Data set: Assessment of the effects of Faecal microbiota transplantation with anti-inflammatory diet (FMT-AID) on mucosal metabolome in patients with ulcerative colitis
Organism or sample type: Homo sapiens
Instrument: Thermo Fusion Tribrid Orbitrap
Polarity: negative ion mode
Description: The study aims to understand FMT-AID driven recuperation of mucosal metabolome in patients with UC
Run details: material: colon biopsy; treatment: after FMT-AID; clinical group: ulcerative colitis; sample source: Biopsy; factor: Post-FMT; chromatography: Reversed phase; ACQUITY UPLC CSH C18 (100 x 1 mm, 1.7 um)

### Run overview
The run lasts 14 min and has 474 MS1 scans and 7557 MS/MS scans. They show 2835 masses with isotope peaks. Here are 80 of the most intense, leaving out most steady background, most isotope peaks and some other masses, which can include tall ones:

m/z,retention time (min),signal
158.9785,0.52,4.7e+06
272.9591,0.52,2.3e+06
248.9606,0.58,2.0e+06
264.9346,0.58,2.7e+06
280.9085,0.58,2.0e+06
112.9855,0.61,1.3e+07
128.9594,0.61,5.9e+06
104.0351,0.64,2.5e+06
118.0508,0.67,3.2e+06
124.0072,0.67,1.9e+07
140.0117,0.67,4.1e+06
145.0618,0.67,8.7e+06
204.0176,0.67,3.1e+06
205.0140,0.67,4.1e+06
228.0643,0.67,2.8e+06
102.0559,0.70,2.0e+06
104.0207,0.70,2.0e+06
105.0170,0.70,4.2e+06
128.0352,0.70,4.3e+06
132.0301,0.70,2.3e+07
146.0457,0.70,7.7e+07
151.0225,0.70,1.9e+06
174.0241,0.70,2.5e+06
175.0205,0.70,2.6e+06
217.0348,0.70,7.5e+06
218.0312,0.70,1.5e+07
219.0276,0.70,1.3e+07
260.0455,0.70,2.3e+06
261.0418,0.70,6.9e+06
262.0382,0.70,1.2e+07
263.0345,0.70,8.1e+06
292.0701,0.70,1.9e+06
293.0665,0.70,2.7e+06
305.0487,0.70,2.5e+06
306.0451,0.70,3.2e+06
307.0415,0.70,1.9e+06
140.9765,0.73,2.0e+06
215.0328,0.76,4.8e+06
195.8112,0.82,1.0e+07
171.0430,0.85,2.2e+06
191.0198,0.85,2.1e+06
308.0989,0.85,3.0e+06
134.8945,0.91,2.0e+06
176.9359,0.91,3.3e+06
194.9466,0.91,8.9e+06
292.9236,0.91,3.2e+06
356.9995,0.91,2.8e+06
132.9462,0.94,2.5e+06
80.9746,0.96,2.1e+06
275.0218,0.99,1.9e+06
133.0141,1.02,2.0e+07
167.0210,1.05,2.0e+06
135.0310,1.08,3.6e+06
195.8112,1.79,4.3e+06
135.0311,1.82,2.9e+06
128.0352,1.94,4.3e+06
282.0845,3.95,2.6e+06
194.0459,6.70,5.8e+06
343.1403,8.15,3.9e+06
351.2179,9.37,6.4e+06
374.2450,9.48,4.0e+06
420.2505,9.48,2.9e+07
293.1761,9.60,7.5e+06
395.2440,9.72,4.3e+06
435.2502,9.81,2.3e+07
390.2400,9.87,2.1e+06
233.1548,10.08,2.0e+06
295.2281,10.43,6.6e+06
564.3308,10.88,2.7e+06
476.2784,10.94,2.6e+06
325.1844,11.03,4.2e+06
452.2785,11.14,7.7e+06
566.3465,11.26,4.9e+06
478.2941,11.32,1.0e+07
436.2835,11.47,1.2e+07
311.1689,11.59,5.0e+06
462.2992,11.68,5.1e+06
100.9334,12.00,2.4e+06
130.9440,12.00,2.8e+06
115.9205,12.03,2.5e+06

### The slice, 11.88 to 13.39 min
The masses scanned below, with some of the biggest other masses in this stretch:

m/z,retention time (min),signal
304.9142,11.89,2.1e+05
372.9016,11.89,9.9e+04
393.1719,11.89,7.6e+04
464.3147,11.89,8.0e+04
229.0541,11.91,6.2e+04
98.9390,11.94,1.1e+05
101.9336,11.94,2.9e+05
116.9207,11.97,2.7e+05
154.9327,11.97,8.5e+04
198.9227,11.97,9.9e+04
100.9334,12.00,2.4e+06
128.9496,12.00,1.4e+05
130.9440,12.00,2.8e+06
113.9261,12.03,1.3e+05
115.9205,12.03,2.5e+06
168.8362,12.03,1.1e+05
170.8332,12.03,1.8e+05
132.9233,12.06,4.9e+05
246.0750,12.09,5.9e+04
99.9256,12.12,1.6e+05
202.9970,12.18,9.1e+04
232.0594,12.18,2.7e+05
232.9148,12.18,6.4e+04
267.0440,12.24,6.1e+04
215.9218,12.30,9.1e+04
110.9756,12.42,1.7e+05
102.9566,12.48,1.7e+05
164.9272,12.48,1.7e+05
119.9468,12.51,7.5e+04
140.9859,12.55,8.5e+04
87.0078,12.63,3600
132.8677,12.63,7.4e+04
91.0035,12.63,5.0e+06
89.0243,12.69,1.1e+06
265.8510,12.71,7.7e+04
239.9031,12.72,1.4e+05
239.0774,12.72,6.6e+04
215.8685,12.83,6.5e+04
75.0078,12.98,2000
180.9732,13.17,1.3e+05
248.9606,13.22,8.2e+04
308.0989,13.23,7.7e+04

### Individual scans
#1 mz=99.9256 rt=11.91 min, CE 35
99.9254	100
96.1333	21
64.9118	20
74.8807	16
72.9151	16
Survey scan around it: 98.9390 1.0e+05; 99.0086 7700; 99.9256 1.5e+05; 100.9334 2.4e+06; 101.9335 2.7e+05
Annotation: Likely inorganic or metal-containing ion.

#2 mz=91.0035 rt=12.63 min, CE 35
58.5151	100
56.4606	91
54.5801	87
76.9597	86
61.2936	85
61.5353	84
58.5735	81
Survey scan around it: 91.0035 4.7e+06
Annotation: Best ion formula, uncertain: C2H3O4-. Possibly formed in the source. Some main peaks are unassigned, so the spectrum may be mixed.

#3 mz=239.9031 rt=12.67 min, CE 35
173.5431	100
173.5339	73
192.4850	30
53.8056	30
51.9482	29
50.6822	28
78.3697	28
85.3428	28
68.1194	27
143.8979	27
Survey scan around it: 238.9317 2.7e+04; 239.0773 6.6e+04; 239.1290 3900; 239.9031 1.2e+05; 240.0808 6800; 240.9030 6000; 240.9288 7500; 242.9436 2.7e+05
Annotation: Likely inorganic or metal-containing ion. This scan alone may not settle the call.

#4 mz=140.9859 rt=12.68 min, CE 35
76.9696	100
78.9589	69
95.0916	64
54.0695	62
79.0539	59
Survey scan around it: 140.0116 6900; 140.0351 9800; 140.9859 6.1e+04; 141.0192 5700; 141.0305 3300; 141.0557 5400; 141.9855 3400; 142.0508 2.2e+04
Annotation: Likely inorganic or metal-containing ion. This scan alone may not settle the call.

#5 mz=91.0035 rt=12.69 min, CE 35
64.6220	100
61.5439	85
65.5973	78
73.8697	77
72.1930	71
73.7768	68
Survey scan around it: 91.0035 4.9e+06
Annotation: Best ion formula, uncertain: C2H3O4-. Possibly formed in the source. Some main peaks are unassigned, so the spectrum may be mixed.

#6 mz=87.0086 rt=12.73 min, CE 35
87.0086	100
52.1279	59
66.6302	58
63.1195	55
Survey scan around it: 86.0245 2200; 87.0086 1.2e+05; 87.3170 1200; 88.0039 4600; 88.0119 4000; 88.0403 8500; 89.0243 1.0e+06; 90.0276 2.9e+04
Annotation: Ion formula C3H3O3-; adduct and structure open. Possibly formed in the source. Some main peaks are unassigned, so the spectrum may be mixed.

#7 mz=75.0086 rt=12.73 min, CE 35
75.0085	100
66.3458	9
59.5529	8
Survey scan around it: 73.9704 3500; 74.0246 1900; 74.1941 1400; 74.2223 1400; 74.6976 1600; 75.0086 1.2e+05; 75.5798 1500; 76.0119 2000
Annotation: Ion formula C2H3O3-; adduct and structure open. This scan alone may not settle the call.

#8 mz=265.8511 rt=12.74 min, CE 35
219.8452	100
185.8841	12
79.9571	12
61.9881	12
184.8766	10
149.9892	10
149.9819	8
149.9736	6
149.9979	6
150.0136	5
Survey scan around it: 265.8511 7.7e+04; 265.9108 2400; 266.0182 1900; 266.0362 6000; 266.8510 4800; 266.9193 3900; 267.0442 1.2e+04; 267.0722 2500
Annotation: Likely inorganic or metal-containing ion.

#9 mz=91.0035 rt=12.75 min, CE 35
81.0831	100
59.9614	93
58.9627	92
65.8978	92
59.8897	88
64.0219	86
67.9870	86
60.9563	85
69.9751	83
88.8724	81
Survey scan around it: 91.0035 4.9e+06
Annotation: Likely inorganic or metal-containing ion.

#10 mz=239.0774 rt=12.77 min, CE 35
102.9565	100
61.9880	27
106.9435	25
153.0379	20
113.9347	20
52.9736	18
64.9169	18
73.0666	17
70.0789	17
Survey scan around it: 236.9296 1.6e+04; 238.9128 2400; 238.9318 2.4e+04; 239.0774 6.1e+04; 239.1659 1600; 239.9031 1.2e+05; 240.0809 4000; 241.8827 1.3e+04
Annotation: Best ion formula, uncertain: C8H15O8-. This scan alone may not settle the call. Some main peaks are unassigned, so the spectrum may be mixed.

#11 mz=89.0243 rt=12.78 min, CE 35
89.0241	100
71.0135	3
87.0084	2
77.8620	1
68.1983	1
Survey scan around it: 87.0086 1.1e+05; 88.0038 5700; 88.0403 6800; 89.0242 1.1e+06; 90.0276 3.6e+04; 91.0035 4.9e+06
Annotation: Ion formula C3H5O3-; adduct and structure open. This scan alone may not settle the call.

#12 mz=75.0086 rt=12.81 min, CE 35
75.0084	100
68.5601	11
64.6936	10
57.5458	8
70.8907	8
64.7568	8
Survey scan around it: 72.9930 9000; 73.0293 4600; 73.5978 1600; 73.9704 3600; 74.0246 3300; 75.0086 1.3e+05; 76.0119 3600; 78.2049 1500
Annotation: Ion formula C2H3O3-; adduct and structure open. This scan alone may not settle the call.

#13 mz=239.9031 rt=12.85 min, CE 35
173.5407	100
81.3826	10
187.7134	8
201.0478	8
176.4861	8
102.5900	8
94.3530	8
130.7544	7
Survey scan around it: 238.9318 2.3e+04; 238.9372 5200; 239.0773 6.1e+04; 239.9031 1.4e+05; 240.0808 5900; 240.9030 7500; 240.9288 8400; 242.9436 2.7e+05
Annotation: Likely iron adduct ion: FeC3H4O7S-. This scan alone may not settle the call.

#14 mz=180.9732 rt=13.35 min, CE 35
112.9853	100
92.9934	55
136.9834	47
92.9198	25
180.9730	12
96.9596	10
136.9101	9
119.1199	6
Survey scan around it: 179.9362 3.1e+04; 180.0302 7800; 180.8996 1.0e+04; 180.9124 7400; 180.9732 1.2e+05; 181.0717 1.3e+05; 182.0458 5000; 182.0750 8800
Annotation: Tentatively Trifluoroacetic acid, O=C(O)C(F)(F)F (C2HF3O2, [M-H+HCOONa]-). This ion alone may not settle the call. The spectrum may be mixed.
Fragment ions: 180.9730 = C3HF3NaO4- (precursor); 136.9834 = C2HF3NaO2- loss of CO2; 112.9853 = C2F3O2- loss of CHNaO2

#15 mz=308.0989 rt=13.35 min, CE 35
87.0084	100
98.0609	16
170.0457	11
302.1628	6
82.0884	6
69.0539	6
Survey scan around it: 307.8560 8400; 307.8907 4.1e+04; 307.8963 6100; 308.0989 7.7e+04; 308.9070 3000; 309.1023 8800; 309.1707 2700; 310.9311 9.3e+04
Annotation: Likely N-acetylneuraminate, CC(=O)NC1C(O)CC(O)(C(=O)O)OC1C(O)C(O)CO or a close isomer (C11H19NO9, [M-H]-). Class: Organooxygen compounds.
Chance of each structure for C11H19NO9 [M-H]-: N-acetylneuraminate, CC(=O)NC1C(O)CC(O)(C(=O)O)OC1C(O)C(O)CO 0.40; Aceneuramic acid, CC(=O)NC(C(O)CC(=O)C(=O)O)C(O)C(O)C(O)CO 0.08; other 0.52
Fragment ions: 170.0457 = C7H8NO4-; 98.0609 = C5H8NO-; 87.0084 = C3H3O3-

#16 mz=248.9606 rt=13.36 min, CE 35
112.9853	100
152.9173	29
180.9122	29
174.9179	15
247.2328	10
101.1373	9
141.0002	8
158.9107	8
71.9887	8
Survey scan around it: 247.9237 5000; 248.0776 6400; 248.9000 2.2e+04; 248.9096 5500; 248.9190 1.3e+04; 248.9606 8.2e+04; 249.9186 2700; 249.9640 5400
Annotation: Likely inorganic or metal-containing ion.

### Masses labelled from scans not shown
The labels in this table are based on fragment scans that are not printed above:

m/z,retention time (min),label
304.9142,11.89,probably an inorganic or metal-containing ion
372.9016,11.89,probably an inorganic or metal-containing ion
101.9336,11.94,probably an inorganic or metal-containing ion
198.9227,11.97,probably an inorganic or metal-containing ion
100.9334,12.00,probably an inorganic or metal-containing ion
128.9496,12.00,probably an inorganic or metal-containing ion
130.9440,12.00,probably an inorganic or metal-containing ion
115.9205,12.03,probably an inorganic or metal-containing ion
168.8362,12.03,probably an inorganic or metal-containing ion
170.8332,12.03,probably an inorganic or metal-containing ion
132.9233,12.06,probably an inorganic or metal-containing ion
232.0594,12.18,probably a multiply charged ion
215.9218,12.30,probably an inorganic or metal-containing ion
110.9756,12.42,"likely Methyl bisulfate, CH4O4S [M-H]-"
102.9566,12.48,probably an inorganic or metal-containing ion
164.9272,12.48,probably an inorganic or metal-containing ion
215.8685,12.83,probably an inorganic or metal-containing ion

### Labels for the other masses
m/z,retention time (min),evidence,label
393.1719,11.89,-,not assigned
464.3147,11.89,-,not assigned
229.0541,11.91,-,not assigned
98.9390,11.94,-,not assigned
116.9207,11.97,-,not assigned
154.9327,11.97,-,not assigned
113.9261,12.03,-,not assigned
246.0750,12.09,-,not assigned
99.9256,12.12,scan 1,probably an inorganic or metal-containing ion
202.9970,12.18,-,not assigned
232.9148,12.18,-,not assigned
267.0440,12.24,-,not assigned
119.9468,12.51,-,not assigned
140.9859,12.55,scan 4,probably an inorganic or metal-containing ion
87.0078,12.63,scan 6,probably C3H3O3- (the spectrum may be mixed)
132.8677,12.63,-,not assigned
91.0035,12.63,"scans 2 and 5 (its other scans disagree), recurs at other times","tentatively C2H3O4- (the spectrum may be mixed) (perhaps background, or a peak's tail)"
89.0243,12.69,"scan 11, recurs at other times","probably C3H5O3- (perhaps background, or a peak's tail)"
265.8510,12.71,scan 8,probably an inorganic or metal-containing ion
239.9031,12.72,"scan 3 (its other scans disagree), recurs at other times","probably an inorganic or metal-containing ion (perhaps background, or a peak's tail)"
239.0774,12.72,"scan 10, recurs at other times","tentatively C8H15O8- (the spectrum may be mixed) (perhaps background, or a peak's tail)"
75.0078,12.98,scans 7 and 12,probably C2H3O3-
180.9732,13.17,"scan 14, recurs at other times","tentatively Trifluoroacetic acid, C2HF3O2 [M-H+HCOONa]- (the spectrum may be mixed), usually a lab contaminant (perhaps background, or a peak's tail)"
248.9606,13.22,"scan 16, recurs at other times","probably an inorganic or metal-containing ion (perhaps background, or a peak's tail)"
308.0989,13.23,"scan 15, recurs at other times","likely N-acetylneuraminate or an isomer, C11H19NO9 [M-H]- (perhaps background, or a peak's tail)"